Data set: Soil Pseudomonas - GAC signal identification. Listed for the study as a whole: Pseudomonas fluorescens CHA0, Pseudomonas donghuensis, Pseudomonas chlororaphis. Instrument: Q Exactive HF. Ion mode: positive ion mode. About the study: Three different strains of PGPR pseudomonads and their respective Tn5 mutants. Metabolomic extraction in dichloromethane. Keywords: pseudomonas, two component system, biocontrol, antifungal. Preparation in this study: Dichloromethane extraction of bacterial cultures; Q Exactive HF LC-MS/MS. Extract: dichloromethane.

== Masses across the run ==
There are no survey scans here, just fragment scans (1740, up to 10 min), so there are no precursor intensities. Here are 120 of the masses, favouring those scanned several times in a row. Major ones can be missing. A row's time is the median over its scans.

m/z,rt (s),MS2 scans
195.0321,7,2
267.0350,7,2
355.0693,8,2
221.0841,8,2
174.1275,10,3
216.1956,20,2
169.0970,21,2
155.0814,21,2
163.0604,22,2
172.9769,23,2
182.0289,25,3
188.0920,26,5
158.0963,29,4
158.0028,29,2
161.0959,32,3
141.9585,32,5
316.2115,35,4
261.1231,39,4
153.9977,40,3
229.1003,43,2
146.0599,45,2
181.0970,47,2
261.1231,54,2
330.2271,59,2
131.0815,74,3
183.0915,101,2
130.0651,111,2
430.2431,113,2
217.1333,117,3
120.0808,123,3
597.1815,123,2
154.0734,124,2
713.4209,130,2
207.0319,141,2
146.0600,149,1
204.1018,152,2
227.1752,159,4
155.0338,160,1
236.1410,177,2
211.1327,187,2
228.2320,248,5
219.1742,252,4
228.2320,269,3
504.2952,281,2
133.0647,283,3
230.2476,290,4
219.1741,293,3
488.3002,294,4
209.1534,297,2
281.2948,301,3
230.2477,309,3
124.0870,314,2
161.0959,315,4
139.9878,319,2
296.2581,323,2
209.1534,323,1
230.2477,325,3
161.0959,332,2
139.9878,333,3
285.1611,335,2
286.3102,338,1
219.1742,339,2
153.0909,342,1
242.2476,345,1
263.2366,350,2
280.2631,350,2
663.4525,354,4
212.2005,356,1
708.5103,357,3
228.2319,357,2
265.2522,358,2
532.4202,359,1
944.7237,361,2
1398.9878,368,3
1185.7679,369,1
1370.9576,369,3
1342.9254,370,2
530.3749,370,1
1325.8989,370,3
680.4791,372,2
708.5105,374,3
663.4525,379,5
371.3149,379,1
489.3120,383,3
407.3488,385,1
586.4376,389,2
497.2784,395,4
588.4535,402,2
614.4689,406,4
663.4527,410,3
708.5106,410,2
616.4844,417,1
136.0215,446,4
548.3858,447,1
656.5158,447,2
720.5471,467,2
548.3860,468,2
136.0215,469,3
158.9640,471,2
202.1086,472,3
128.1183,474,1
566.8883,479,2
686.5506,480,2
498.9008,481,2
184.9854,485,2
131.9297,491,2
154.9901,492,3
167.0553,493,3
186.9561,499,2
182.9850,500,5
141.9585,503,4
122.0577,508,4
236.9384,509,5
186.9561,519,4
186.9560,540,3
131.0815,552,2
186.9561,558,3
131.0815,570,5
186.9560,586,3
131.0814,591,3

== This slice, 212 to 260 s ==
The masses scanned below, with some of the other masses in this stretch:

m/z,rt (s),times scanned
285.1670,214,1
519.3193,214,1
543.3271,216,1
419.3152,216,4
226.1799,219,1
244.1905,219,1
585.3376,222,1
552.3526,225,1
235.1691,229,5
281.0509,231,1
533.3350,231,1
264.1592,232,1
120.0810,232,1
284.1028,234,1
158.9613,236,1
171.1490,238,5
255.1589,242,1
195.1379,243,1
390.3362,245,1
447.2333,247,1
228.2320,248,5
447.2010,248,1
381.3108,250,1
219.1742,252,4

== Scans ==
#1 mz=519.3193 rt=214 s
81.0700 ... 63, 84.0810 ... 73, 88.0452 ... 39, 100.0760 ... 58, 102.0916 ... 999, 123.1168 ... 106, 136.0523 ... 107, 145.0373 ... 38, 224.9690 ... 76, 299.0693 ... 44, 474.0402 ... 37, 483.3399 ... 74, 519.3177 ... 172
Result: Low-mass fragments fit 123.1168 C9H15+, 102.0916 C5H12NO+, 100.0760 C5H10NO+, 84.0810 C5H10N+, 81.0700 C6H9+. Formula candidates: C25H48N2O7P+, score 0.32. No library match.

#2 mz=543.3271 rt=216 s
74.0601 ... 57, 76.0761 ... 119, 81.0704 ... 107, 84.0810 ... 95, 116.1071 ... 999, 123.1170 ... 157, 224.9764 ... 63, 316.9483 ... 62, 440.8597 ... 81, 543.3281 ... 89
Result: Formula candidates: C27H47N2O9+, score 0.62. If C27H47N2O9+: fragments: 123.1170 C9H15+, 116.1071 C6H14NO+, 84.0810 C5H10N+, 81.0704 C6H9+, 76.0761 C3H10NO+, 74.0601 C3H8NO+. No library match.

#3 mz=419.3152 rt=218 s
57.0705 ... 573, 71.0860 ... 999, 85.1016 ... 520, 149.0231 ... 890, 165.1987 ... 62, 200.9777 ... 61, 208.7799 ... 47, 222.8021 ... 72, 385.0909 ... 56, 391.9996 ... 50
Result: C26H43O4+; most likely C26H42O4 as [M+H]+. No structure assigned. Estimated probability 0.97. Class: Benzene and substituted derivatives.
Fragment ions:
57.0705: C4H9+
71.0860: C5H11+
85.1016: C6H13+
149.0231: C8H5O3+

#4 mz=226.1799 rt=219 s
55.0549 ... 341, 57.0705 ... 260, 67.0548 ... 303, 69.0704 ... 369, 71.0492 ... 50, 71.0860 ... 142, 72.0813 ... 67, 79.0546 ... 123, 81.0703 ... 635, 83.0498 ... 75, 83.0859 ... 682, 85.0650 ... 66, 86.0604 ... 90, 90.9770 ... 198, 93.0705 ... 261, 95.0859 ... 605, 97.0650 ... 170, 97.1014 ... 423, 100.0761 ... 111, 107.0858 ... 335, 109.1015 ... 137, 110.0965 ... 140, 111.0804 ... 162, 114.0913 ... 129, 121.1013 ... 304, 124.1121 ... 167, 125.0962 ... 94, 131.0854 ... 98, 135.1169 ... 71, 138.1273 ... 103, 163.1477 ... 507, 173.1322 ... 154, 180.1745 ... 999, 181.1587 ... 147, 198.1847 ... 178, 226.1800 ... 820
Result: The ion is C13H24NO2+. Estimated probability 1.00.
Fragment ions:
55.0549: C4H7+ (loss of C9H17NO2)
57.0705: C4H9+ (loss of C9H15NO2)
67.0548: C5H7+ (loss of C8H17NO2)
69.0704: C5H9+ (loss of C8H15NO2)
71.0492: C4H7O+ (loss of C9H17NO)
71.0860: C5H11+ (loss of C8H13NO2)
72.0813: C4H10N+ (loss of C9H14O2)
79.0546: C6H7+ (loss of C7H17NO2)
81.0703: C6H9+ (loss of C7H15NO2)
83.0498: C5H7O+ (loss of C8H17NO)
83.0859: C6H11+ (loss of C7H13NO2)
85.0650: C5H9O+ (loss of C8H15NO)
86.0604: C4H8NO+ (loss of C9H16O)
93.0705: C7H9+ (loss of C6H15NO2)
95.0859: C7H11+ (loss of C6H13NO2)
97.0650: C6H9O+ (loss of C7H15NO)
97.1014: C7H13+ (loss of C6H11NO2)
100.0761: C5H10NO+ (loss of C8H14O)
107.0858: C8H11+ (loss of C5H13NO2)
109.1015: C8H13+ (loss of C5H11NO2)
110.0965: C7H12N+ (loss of C6H12O2)
111.0804: C7H11O+ (loss of C6H13NO)
114.0913: C6H12NO+ (loss of C7H12O)
121.1013: C9H13+ (loss of C4H11NO2)
124.1121: C8H14N+ (loss of C5H10O2)
125.0962: C8H13O+ (loss of C5H11NO)
131.0854: C10H11+
135.1169: C10H15+ (loss of C3H9NO2)
138.1273: C9H16N+ (loss of C4H8O2)
163.1477: C12H19+ (loss of CH5NO2)
173.1322: C13H17+ (loss of 2 H2O + NH3)
180.1745: C12H22N+ (loss of CH2O2)
181.1587: C12H21O+ (loss of CH3NO)
198.1847: C12H24NO+ (loss of CO)
226.1800: C13H24NO2+ precursor

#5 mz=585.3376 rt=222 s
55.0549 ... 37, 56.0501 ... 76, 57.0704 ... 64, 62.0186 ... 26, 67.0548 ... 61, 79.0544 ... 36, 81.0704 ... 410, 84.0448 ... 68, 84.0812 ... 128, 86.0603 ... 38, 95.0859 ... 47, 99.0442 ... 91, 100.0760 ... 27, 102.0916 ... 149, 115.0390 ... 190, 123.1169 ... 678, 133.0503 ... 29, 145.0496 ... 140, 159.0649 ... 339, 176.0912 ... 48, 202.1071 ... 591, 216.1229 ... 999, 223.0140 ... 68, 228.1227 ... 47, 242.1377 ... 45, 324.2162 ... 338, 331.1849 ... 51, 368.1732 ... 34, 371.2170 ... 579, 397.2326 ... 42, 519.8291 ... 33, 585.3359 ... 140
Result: Ion formula probably C29H49N2O10+. Estimated probability 0.58.
Fragment ions:
56.0501: C3H6N+
57.0704: C4H9+
67.0548: C5H7+
81.0704: C6H9+
84.0448: C4H6NO+
84.0812: C5H10N+
95.0859: C7H11+
99.0442: C5H7O2+
102.0916: C5H12NO+
115.0390: C5H7O3+
123.1169: C9H15+
145.0496: C6H9O4+
159.0649: C7H11O4+
176.0912: C7H14NO4+
202.1071: C9H16NO4+
216.1229: C10H18NO4+
228.1227: C11H18NO4+
371.2170: C18H31N2O6+
397.2326: C20H33N2O6+ (loss of C9H16O4)
585.3359: C29H49N2O10+ precursor

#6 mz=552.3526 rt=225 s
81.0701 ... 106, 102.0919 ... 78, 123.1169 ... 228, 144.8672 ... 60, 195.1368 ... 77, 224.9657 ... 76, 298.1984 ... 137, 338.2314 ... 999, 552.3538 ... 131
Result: Low-mass fragments fit 123.1169 C9H15+, 102.0919 C5H12NO+, 81.0701 C6H9+. No confident formula. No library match.

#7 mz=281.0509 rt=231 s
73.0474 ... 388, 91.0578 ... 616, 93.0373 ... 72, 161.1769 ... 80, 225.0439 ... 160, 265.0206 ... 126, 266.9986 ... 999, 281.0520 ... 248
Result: Reads as siloxane background ion. Estimated probability 0.95.

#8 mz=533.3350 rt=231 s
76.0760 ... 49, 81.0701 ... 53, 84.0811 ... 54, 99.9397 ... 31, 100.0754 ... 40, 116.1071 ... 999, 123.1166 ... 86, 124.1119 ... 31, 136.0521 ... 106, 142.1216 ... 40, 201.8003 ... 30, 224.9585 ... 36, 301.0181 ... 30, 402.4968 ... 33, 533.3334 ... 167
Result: Low-mass fragments fit 123.1166 C9H15+, 116.1071 C6H14NO+, 84.0811 C5H10N+, 81.0701 C6H9+. Formula candidates: C26H50N2O7P+, score 0.23. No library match.

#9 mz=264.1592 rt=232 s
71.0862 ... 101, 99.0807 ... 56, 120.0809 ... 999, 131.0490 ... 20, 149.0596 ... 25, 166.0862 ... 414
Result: C15H22NO3+; most likely C15H21NO3 as [M+H]+. No structure assigned. Estimated probability 0.98. Class: Carboxylic acids and derivatives.
Fragment ions:
71.0862: C5H11+ (loss of C10H11NO3)
99.0807: C6H11O+ (loss of C9H11NO2)
120.0809: C8H10N+ (loss of C7H12O3)
166.0862: C9H12NO2+ (loss of C6H10O)
Chance of each structure for C15H21NO3 [M+H]+:
Phe-C6:0, CCCCCC(=O)NC(Cc1ccccc1)C(=O)O, p=0.10
2-(4-methylpentanoylamino)-3-phenylpropanoic acid, CC(C)CCC(=O)NC(Cc1ccccc1)C(=O)O, p=0.07
something else, p=0.83

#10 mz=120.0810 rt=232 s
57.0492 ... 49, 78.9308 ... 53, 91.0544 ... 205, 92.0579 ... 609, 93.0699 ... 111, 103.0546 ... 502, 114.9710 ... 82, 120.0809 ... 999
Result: Ion formula probably C8H10N+. A better scan would help confirm this. Estimated probability 0.89.
Fragment ions:
91.0544: C7H7+ (loss of CH3N)
93.0699: C7H9+ (loss of HCN)
103.0546: C8H7+ (loss of NH3)
120.0809: C8H10N+ precursor

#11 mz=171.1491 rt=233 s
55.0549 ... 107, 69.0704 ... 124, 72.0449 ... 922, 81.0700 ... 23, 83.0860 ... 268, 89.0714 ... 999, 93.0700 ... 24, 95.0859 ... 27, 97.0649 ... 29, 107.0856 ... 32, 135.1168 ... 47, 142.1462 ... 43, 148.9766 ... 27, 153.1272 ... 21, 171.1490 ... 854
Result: C9H19N2O+; most likely C9H18N2O as [M+H]+. No structure assigned. Estimated probability 0.89.
Fragment ions:
55.0549: C4H7+ (loss of C5H12N2O)
69.0704: C5H9+ (loss of C4H10N2O)
72.0449: C3H6NO+ (loss of C6H13N)
83.0860: C6H11+ (loss of C3H8N2O)
89.0714: C3H9N2O+ (loss of C6H10)
171.1490: C9H19N2O+ precursor
Chance of each structure for C9H18N2O [M+H]+:
3-Cyclohexyl-1,1-dimethylurea, CN(C)C(=O)NC1CCCCC1, p=0.28
something else, p=0.72

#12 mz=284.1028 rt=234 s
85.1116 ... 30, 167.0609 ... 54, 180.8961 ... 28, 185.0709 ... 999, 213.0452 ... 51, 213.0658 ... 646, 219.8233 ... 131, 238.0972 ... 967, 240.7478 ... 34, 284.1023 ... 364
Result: C15H14N3O3+; most likely C15H13N3O3 as [M+H]+. No structure assigned. Estimated probability 1.00.
Fragment ions:
167.0609: C11H7N2+ (loss of C4H7NO3)
185.0709: C11H9N2O+ (loss of C4H5NO2)
213.0658: C12H9N2O2+ (loss of C3H5NO)
238.0972: C14H12N3O+ (loss of CH2O2)
284.1023: C15H14N3O3+ precursor
Chance of each structure for C15H13N3O3 [M+H]+:
2-(9H-pyrido[3,4-b]indole-3-carbonylamino)propanoic acid, CC(NC(=O)c1cc2c(cn1)[nH]c1ccccc12)C(=O)O, p=0.29
CC(NC(=O)c1nccc2c1[nH]c1ccccc12)C(=O)O (in silico), p=0.15
something else, p=0.56

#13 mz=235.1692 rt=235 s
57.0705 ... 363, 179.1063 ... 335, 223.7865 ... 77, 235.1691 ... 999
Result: Tentatively 3,5-Ditert-butyl-4-hydroxybenzaldehyde, CC(C)(C)c1cc(C=O)cc(C(C)(C)C)c1O (C15H22O2, [M+H]+). Estimated probability 0.51.
Fragment ions:
57.0705: C4H9+ (loss of C11H14O2)
179.1063: C11H15O2+ (loss of C4H8)
235.1691: C15H23O2+ precursor
Chance of each structure for C15H22O2 [M+H]+:
3,5-Ditert-butyl-4-hydroxybenzaldehyde, CC(C)(C)c1cc(C=O)cc(C(C)(C)C)c1O, p=0.51
3,5-Di-tert-butylsalicylaldehyde, CC(C)(C)c1cc(C=O)c(O)c(C(C)(C)C)c1, p=0.11
something else, p=0.38

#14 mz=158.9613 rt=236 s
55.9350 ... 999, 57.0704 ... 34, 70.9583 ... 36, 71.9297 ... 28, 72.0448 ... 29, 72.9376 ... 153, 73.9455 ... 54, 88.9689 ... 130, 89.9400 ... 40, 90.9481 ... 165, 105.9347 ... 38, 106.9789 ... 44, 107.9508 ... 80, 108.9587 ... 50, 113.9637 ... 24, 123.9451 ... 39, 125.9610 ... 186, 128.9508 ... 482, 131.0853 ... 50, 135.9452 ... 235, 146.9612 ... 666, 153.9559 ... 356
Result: Reads as inorganic or metal-containing ion. Estimated probability 0.80.

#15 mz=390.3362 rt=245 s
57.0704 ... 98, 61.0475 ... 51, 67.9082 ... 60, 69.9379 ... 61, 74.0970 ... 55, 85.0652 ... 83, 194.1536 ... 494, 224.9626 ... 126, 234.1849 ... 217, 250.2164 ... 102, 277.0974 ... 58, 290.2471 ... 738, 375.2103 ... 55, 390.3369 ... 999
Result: C25H44NO2+; most likely C25H43NO2 as [M+H]+. No structure assigned. Estimated probability 0.93.
Fragment ions:
57.0704: C4H9+
74.0970: C4H12N+
85.0652: C5H9O+
194.1536: C12H20NO+ (loss of C13H24O)
234.1849: C15H24NO+ (loss of C10H20O)
250.2164: C16H28NO+ (loss of C9H16O)
290.2471: C19H32NO+ (loss of C6H12O)
390.3369: C25H44NO2+ precursor

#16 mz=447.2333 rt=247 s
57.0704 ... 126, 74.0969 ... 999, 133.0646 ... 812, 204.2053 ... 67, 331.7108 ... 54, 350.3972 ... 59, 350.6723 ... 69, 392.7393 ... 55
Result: Low-mass fragments fit 133.0646 C9H9O+, 74.0969 C4H12N+. Formula candidates: C20H35N2O9+, score 0.22. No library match.

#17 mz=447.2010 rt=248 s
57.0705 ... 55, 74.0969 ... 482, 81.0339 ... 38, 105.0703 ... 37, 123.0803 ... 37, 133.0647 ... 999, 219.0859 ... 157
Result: Ion formula probably C24H31O8+. Estimated probability 0.52.
Fragment ions:
57.0705: C4H9+
133.0647: C9H9O+
219.0859: C9H15O6+

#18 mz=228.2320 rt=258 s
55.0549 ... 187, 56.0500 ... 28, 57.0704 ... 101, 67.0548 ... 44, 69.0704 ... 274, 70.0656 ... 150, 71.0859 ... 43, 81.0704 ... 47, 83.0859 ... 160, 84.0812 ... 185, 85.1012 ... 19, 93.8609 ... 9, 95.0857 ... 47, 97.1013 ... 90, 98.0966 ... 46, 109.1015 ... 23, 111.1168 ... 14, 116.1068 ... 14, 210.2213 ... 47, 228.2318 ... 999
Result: C14H30NO+; most likely C14H29NO as [M+H]+. No structure assigned. Estimated probability 0.87.
Fragment ions:
55.0549: C4H7+ (loss of C10H23NO)
56.0500: C3H6N+ (loss of C11H24O)
57.0704: C4H9+ (loss of C10H21NO)
67.0548: C5H7+
69.0704: C5H9+ (loss of C9H21NO)
70.0656: C4H8N+ (loss of C10H22O)
71.0859: C5H11+ (loss of C9H19NO)
81.0704: C6H9+
83.0859: C6H11+ (loss of C8H19NO)
84.0812: C5H10N+ (loss of C9H20O)
85.1012: C6H13+ (loss of C8H17NO)
95.0857: C7H11+
97.1013: C7H13+ (loss of C7H17NO)
98.0966: C6H12N+ (loss of C8H18O)
109.1015: C8H13+
111.1168: C8H15+ (loss of C6H15NO)
116.1068: C6H14NO+ (loss of C8H16)
210.2213: C14H28N+ (loss of H2O)
228.2318: C14H30NO+ precursor

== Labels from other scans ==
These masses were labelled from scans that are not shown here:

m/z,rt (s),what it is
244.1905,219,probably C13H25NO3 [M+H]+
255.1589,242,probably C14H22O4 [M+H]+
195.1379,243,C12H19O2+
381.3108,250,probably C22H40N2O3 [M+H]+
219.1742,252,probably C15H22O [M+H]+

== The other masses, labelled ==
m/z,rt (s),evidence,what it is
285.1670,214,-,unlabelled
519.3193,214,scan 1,unlabelled
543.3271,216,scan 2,unlabelled
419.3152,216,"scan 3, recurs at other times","probably C26H42O4 [M+H]+ (perhaps background, or a peak's tail)"
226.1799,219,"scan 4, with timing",probably [M+H-H2O]+ of the molecule that gives 244.1905 (C13H25NO3)
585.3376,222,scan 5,tentatively C29H49N2O10+
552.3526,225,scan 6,unlabelled
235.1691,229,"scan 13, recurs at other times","tentatively 3,5-Ditert-butyl-4-hydroxybenzaldehyde, C15H22O2 [M+H]+, usually a lab contaminant (perhaps background, or a peak's tail)"
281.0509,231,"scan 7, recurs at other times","probably a siloxane background ion (perhaps background, or a peak's tail)"
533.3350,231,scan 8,unlabelled
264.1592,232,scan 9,probably C15H21NO3 [M+H]+
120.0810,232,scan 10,tentatively C8H10N+
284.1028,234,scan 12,probably C15H13N3O3 [M+H]+
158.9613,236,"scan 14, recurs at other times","probably an inorganic or metal-containing ion (perhaps background, or a peak's tail)"
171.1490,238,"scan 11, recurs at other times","probably C9H18N2O [M+H]+ (perhaps background, or a peak's tail)"
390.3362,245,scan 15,probably C25H43NO2 [M+H]+
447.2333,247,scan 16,unlabelled
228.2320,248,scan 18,probably C14H29NO [M+H]+
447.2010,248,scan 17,tentatively C24H31O8+

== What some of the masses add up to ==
- At 219 s, 2 masses probably come from one molecule, C13H25NO3: 244.1905 [M+H]+ and 226.1799 [M+H-H2O]+.